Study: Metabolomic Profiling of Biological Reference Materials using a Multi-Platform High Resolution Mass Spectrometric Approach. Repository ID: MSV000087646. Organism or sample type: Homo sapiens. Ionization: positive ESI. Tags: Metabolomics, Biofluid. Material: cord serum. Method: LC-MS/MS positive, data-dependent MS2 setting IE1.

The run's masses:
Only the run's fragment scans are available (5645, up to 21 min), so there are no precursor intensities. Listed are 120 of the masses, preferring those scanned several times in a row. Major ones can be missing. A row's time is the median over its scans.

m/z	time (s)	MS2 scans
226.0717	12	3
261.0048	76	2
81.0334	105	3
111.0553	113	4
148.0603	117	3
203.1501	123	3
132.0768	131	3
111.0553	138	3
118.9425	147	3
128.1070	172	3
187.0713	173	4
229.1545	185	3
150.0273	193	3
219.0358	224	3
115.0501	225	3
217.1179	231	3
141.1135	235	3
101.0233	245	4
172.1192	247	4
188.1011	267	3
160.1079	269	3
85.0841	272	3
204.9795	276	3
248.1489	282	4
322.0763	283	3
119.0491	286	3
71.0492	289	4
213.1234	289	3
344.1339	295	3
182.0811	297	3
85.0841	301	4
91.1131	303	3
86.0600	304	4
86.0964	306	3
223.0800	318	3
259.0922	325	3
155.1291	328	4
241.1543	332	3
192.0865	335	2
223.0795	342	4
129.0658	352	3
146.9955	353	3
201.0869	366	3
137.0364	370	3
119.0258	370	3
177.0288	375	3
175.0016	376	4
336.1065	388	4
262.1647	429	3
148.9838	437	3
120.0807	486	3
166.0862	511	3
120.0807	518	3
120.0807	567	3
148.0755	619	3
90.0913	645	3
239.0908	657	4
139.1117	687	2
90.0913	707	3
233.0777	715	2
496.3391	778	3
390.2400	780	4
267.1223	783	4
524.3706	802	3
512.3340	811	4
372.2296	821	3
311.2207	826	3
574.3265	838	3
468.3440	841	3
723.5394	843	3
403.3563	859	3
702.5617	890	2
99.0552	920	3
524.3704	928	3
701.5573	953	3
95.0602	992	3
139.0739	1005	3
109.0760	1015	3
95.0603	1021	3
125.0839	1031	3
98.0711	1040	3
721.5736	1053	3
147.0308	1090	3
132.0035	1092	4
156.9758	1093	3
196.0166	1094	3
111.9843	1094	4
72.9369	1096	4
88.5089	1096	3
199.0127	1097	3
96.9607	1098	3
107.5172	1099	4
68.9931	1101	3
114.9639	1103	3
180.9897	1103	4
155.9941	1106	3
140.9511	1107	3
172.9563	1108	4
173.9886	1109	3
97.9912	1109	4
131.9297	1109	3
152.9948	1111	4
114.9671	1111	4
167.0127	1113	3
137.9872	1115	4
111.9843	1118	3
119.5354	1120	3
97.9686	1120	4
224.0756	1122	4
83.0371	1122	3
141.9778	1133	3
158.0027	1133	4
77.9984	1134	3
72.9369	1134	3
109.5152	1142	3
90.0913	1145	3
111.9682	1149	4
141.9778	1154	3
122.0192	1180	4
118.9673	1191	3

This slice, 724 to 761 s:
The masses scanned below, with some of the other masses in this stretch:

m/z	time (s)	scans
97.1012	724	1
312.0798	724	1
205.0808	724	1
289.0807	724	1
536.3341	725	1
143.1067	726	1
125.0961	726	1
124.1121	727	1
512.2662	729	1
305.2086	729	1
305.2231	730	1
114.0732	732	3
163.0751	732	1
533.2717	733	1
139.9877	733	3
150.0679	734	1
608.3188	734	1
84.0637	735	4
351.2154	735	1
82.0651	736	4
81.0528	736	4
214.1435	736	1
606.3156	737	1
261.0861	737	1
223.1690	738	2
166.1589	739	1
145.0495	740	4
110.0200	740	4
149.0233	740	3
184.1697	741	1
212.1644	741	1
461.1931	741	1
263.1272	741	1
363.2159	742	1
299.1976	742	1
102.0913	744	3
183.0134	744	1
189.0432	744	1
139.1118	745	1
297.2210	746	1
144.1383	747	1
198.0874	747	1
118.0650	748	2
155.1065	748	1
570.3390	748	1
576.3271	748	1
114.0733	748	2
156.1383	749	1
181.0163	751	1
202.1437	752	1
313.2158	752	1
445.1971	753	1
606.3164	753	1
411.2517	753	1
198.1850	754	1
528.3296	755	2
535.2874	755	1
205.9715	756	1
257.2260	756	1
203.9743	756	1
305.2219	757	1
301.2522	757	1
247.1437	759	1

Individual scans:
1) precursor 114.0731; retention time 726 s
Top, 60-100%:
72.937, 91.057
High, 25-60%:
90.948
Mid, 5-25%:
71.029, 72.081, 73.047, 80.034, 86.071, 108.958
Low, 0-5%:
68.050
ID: Unknown.

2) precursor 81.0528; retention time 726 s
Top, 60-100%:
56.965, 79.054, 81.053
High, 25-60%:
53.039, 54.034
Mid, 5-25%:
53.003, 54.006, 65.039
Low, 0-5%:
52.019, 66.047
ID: Not annotated.

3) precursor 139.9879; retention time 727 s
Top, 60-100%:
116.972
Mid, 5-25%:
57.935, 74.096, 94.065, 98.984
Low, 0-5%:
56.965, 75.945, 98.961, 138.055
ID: Reads as inorganic or metal-containing ion. Estimated probability 0.80.

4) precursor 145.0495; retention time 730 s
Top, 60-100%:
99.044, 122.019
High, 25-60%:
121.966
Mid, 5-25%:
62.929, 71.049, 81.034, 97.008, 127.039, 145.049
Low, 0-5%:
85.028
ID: Composition C6H9O4+; not identified further. May be an in-source fragment. Much of the strong signal is not assigned to this ion.

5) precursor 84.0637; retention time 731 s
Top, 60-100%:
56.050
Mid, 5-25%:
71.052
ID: Tentative composition C4H7N2+. What was isolated is the M+1 isotope of that ion. Estimated probability 0.82.

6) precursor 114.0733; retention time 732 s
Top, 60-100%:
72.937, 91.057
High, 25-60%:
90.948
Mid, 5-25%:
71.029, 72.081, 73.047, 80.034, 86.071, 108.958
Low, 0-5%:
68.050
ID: No confident match or formula.

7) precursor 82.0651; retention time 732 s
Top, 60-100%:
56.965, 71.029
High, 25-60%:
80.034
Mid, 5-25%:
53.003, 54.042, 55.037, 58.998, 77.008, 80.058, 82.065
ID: Composition C5H8N+; not identified further. This ion alone may not settle the call. Much of the strong signal is not assigned to this ion.

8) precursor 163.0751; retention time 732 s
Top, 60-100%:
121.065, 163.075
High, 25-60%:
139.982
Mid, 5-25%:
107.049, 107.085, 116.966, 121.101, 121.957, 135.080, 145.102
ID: Composition C10H11O2+; not identified further. Estimated probability 1.00.
Fragment ions:
- 107.049 C7H7O+ (loss of C3H4O)
- 107.085 C8H11+ (loss of C2O2)
- 121.065 C8H9O+ (loss of C2H2O)
- 135.080 C9H11O+ (loss of CO)
- 163.075 precursor

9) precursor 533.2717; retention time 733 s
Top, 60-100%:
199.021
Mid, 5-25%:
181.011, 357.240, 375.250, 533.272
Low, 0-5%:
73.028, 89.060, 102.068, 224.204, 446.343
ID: C27H42NaO9+; most likely C27H42O9 as [M+Na]+. No structure assigned. Estimated probability 0.98. Likely class: Steroids and steroid derivatives.
Fragment ions:
- 89.060 C4H9O2+
- 181.011 C6H6NaO5+
- 199.021 C6H8NaO6+
- 357.240 C21H34NaO3+
- 375.250 C21H36NaO4+
- 533.272 precursor

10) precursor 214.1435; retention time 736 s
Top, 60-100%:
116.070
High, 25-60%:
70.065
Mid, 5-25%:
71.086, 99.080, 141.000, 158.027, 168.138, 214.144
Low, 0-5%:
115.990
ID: C11H20NO3+; most likely C11H19NO3 as [M+H]+. No structure assigned. Estimated probability 0.94. Likely class: Carboxylic acids and derivatives.
Fragment ions:
- 70.065 C4H8N+
- 71.086 C5H11+
- 99.080 C6H11O+
- 116.070 C5H10NO2+ (loss of C6H10O)
- 168.138 C10H18NO+ (loss of CH2O2)
- 214.144 precursor

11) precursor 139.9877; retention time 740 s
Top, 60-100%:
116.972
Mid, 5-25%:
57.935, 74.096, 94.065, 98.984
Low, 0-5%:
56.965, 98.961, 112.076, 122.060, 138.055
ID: Reads as inorganic or metal-containing ion. Estimated probability 0.80.

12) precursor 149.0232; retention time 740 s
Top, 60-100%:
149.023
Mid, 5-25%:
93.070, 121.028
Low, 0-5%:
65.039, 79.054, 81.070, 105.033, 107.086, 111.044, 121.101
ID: Composition C8H5O3+; not identified further.

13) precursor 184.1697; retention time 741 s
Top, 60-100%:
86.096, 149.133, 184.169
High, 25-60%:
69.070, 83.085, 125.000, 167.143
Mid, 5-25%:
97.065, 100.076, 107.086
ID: Composition C11H22NO+; not identified further. Estimated probability 0.98.
Fragment ions:
- 69.070 C5H9+
- 83.085 C6H11+
- 86.096 C5H12N+ (loss of C6H10O)
- 97.065 C6H9O+ (loss of C5H13N)
- 100.076 C5H10NO+ (loss of C6H12)
- 107.086 C8H11+
- 149.133 C11H17+ (loss of H2O + NH3)
- 167.143 C11H19O+ (loss of NH3)
- 184.169 precursor

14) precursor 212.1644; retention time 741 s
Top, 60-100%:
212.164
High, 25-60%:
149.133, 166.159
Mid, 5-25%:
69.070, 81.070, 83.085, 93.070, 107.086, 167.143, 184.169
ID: Composition C12H22NO2+; not identified further. Estimated probability 1.00.
Fragment ions:
- 69.070 C5H9+
- 81.070 C6H9+
- 83.085 C6H11+
- 93.070 C7H9+
- 107.086 C8H11+
- 149.133 C11H17+ (loss of CH5NO2)
- 166.159 C11H20N+ (loss of CH2O2)
- 167.143 C11H19O+ (loss of CH3NO)
- 184.169 C11H22NO+ (loss of CO)
- 212.164 precursor

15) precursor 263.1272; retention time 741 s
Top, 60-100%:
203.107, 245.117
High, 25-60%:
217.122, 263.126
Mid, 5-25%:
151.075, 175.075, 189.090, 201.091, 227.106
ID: C15H19O4+; most likely C15H18O4 as [M+H]+. No structure assigned. Estimated probability 0.72.
Possible structures for C15H18O4 [M+H]+ (probability):
- 9% CC(=CCC1=CC(=O)C(C)=C(C)C1=O)CCC(=O)O
- 8% Cc1c(O)cc(C=CC2(C)CCC(=O)O2)c(O)c1C
- 83% something else
Fragment ions:
- 151.075 C9H11O2+
- 175.075 C11H11O2+ (loss of C4H8O2)
- 189.090 C12H13O2+ (loss of C3H6O2)
- 201.091 C13H13O2+ (loss of C2H6O2)
- 203.107 C13H15O2+ (loss of C2H4O2)
- 217.122 C14H17O2+ (loss of CH2O2)
- 227.106 C15H15O2+ (loss of 2 H2O)
- 245.117 C15H17O3+ (loss of H2O)
- 263.126 precursor

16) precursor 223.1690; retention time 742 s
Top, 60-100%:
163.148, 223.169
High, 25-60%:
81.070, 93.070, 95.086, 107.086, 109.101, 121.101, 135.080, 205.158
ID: Composition C14H23O2+; not identified further. Estimated probability 1.00.
Fragment ions:
- 81.070 C6H9+
- 93.070 C7H9+
- 95.086 C7H11+
- 107.086 C8H11+
- 109.101 C8H13+
- 121.101 C9H13+
- 135.080 C9H11O+ (loss of C5H12O)
- 163.148 C12H19+ (loss of C2H4O2)
- 205.158 C14H21O+ (loss of H2O)
- 223.169 precursor

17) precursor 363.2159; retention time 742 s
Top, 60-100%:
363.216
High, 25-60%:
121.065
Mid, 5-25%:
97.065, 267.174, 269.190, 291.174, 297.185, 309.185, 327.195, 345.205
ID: [M+H]+, C21H30O5, OCC(=O)C1(O)CCC2C3CCC4=CC(=O)CCC4(C)C3C(O)CC21C, Hydrocortisone [level 2] Regioisomers cannot be ruled out by MS2. (Steroids and steroid derivatives).
Fragment ions:
- 97.065 C6H9O+
- 121.065 C8H9O+
- 267.174 C19H23O+
- 269.190 C19H25O+ (loss of C2H6O4)
- 291.174 C21H23O+
- 297.185 C20H25O2+
- 309.185 C21H25O2+ (loss of 3 H2O)
- 327.195 C21H27O3+ (loss of 2 H2O)
- 345.205 C21H29O4+ (loss of H2O)
- 363.216 precursor

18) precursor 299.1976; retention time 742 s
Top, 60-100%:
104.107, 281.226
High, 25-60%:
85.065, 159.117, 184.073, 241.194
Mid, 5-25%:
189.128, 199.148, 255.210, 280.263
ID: Fragments with one fitting formula: 159.117 C12H15+, 104.107 C5H14NO+, 85.065 C5H9O+. Commonly read as 104.107 (choline), though other structures fit.

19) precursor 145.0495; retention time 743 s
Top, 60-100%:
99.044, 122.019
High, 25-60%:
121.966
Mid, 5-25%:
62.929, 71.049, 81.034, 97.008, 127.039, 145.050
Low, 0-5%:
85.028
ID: Composition C6H9O4+; not identified further. May be an in-source fragment. Much of the strong signal is not assigned to this ion.

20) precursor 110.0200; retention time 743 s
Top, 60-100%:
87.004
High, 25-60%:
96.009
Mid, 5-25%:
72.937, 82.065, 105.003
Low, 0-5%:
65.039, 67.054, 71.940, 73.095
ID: Reads as inorganic or metal-containing ion. Estimated probability 0.92.

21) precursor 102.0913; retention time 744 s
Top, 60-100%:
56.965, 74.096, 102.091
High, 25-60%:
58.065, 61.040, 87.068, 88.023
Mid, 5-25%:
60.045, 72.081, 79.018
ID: Composition C5H12NO+; not identified further.

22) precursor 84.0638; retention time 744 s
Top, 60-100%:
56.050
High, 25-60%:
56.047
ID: Tentative composition C4H7N2+. What was isolated is the M+1 isotope of that ion. Estimated probability 0.77.

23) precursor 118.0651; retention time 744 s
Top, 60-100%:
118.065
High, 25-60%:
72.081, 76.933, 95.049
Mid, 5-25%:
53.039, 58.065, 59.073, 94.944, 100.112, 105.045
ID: Composition C8H8N+; not identified further.

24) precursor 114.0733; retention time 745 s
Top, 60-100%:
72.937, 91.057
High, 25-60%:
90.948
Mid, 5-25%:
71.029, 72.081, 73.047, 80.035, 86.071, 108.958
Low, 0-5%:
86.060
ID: No confident match or formula.

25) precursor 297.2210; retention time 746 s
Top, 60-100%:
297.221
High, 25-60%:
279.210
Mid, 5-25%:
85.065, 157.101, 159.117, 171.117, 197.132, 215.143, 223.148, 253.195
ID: Composition C21H29O+; not identified further. Estimated probability 1.00. Likely class: Steroids and steroid derivatives.
Possible structures (probability):
- 22% 7-Dehydropregnenolone, CC(=O)C1CCC2C3=CC=C4CC(O)CCC4(C)C3CCC12C as [M+H-H2O]+
- 20% CC(=O)C1CCC2C3=CC=C4C=CCCC4(C)C3CCC12C as [M+H]+
- 58% something else
Fragment ions:
- 85.065 C5H9O+
- 157.101 C12H13+
- 159.117 C12H15+
- 171.117 C13H15+
- 197.132 C15H17+
- 215.143 C15H19O+ (loss of C6H10)
- 223.148 C17H19+ (loss of C4H10O)
- 253.195 C19H25+ (loss of C2H4O)
- 279.210 C21H27+ (loss of H2O)
- 297.221 precursor

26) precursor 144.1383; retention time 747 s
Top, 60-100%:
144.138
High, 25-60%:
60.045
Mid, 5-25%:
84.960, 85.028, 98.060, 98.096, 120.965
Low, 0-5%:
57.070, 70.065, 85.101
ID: C8H18NO+; most likely C8H17NO as [M+H]+. No structure assigned. Estimated probability 0.94.
Possible structures for C8H17NO [M+H]+ (probability):
- 10% N-hexylacetamide, CCCCCCNC(C)=O
- 90% something else
Fragment ions:
- 57.070 C4H9+ (loss of C4H9NO)
- 60.045 C2H6NO+ (loss of C6H12)
- 70.065 C4H8N+ (loss of C4H10O)
- 85.101 C6H13+ (loss of C2H5NO)
- 98.096 C6H12N+ (loss of C2H6O)
- 144.138 precursor

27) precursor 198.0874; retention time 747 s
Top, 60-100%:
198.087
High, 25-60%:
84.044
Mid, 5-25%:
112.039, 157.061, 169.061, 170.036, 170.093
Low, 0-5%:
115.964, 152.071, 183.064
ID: Composition C8H12N3O3+; not identified further. Estimated probability 0.96.
Fragment ions:
- 84.044 C4H6NO+
- 112.039 C5H6NO2+ (loss of C3H6N2O)
- 157.061 C6H9N2O3+ (loss of C2H3N)
- 169.061 C7H9N2O3+ (loss of CH3N)
- 170.093 C7H12N3O2+ (loss of CO)
- 183.064 C7H9N3O3+•
- 198.087 precursor

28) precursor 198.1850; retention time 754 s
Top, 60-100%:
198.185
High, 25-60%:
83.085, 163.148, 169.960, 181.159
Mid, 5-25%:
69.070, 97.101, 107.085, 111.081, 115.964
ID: Composition C12H24NO+; not identified further. Estimated probability 1.00. Likely class: Fatty Acyls.
Fragment ions:
- 69.070 C5H9+
- 83.085 C6H11+
- 97.101 C7H13+
- 107.085 C8H11+
- 111.081 C7H11O+ (loss of C5H13N)
- 163.148 C12H19+ (loss of H2O + NH3)
- 181.159 C12H21O+ (loss of NH3)
- 198.185 precursor

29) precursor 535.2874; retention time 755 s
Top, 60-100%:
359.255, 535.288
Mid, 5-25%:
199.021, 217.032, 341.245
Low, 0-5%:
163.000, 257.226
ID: C27H44NaO9+; most likely C27H44O9 as [M+Na]+. No structure assigned. Estimated probability 0.94. Likely class: Steroids and steroid derivatives.
Possible structures for C27H44O9 [M+Na]+ (probability):
- 9% Pregnanetriol 3a-O-b-glucuronide, CC(O)C1(O)CCC2C3CCC4CC(OC5OC(C(=O)O)C(O)C(O)C5O)CCC4(C)C3CCC21C
- 4% CC(O)C1CCC2C3CC(O)C4CC(OC5OC(C(=O)O)C(O)C(O)C5O)CCC4(C)C3CCC12C
- 87% something else
Fragment ions:
- 199.021 C6H8NaO6+
- 217.032 C6H10NaO7+
- 341.245 C21H34NaO2+
- 359.255 C21H36NaO3+
- 535.288 precursor

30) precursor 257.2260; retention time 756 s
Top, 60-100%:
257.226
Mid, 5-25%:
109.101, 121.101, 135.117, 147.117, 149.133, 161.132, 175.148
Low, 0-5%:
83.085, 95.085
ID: Composition C19H29+; not identified further. Estimated probability 1.00. Likely class: Steroids and steroid derivatives.
Possible structures (probability):
- 14% Androstane-3,17-diol, CC12CCC3C(CCC4CC(O)CCC43C)C1CCC2O as [M+H-2H2O]+
- 9% CC12CCCC1C1CC=C3CC(O)CCC3(C)C1CC2 as [M+H-H2O]+
- 9% CC12CCCC=C1CCC1C2CCC2(C)C(O)CCC12 as [M+H-H2O]+
- 68% something else
Fragment ions:
- 83.085 C6H11+
- 95.085 C7H11+
- 109.101 C8H13+
- 121.101 C9H13+
- 135.117 C10H15+
- 147.117 C11H15+
- 149.133 C11H17+
- 161.132 C12H17+ (loss of C7H12)
- 175.148 C13H19+ (loss of C6H10)
- 257.226 precursor

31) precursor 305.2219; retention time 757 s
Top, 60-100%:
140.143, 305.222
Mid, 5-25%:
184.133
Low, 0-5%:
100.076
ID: C18H29N2O2+; most likely C18H28N2O2 as [M+H]+. No structure assigned. Estimated probability 0.94. Likely class: Carboxylic acids and derivatives.
Possible structures for C18H28N2O2 [M+H]+ (probability):
- 22% CCCCN1CCCCC1C(=O)Nc1c(C)cc(O)cc1C
- 3% CCCC[N+]1([O-])CCCCC1C(=O)Nc1c(C)cccc1C
- 75% something else
Fragment ions:
- 140.143 C9H18N+
- 184.133 C10H18NO2+
- 305.222 precursor

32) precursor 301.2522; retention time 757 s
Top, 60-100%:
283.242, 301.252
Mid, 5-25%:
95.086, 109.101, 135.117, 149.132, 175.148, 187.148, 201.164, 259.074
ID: Composition C21H33O+; not identified further. Estimated probability 1.00. Likely class: Steroids and steroid derivatives.
Fragment ions:
- 95.086 C7H11+
- 109.101 C8H13+
- 135.117 C10H15+
- 149.132 C11H17+
- 175.148 C13H19+
- 187.148 C14H19+
- 201.164 C15H21+
- 283.242 C21H31+ (loss of H2O)
- 301.252 precursor

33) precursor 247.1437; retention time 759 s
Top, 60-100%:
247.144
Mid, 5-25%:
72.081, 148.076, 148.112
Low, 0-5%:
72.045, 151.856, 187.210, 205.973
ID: Composition C14H19N2O2+; not identified further. Estimated probability 0.99.
Fragment ions:
- 72.045 C3H6NO+
- 72.081 C4H10N+
- 148.076 C9H10NO+ (loss of C5H9NO)
- 148.112 C10H14N+ (loss of C4H5NO2)
- 247.144 precursor

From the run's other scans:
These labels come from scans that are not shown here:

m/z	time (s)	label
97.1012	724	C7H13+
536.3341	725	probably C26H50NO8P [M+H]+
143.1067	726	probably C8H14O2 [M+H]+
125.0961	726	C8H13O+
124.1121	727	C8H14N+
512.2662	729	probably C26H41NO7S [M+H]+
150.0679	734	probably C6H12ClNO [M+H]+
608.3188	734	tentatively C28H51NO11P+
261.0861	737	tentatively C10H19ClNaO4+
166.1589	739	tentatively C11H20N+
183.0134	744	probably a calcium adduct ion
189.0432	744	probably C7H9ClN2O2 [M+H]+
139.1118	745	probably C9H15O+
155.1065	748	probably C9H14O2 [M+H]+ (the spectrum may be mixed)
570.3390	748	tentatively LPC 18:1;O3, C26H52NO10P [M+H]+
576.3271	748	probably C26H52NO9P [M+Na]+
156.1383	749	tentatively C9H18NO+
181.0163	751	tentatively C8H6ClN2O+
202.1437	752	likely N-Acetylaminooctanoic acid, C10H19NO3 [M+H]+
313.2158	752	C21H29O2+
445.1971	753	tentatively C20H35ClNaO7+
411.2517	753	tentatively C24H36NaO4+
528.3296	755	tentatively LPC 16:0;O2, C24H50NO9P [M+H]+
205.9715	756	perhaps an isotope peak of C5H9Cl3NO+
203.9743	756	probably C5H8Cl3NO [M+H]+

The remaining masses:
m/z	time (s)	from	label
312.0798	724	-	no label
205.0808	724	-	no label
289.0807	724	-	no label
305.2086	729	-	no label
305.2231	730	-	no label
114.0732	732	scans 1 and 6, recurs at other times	no label (perhaps background, or a peak's tail)
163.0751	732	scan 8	C10H11O2+
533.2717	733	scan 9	probably C27H42O9 [M+Na]+
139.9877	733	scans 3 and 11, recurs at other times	probably an inorganic or metal-containing ion (perhaps background, or a peak's tail)
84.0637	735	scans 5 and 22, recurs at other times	perhaps an isotope peak of C4H7N2+ (perhaps background, or a peak's tail)
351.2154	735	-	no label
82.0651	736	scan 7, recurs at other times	probably C5H8N+ (the spectrum may be mixed) (perhaps background, or a peak's tail)
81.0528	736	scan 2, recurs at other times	no label (perhaps background, or a peak's tail)
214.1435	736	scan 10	probably C11H19NO3 [M+H]+
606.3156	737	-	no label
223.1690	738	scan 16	C14H23O2+
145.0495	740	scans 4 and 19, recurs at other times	probably C6H9O4+ (the spectrum may be mixed) (perhaps background, or a peak's tail)
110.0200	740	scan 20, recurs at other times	probably an inorganic or metal-containing ion (perhaps background, or a peak's tail)
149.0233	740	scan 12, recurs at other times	probably C8H5O3+ (perhaps background, or a peak's tail)
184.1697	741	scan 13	C11H22NO+
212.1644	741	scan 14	C12H22NO2+
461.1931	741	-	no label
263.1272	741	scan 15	probably C15H18O4 [M+H]+
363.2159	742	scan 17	putatively Hydrocortisone, C21H30O5 [M+H]+
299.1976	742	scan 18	no label
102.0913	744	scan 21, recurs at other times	probably C5H12NO+ (perhaps background, or a peak's tail)
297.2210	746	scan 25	C21H29O+
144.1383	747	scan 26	probably C8H17NO [M+H]+
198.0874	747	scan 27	C8H12N3O3+
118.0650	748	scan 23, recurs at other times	probably C8H8N+ (perhaps background, or a peak's tail)
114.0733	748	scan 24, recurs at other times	no label (perhaps background, or a peak's tail)
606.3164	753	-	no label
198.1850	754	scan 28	C12H24NO+
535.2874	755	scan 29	probably C27H44O9 [M+Na]+
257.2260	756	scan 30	C19H29+
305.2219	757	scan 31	probably C18H28N2O2 [M+H]+
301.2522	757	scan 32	C21H33O+
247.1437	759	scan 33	C14H19N2O2+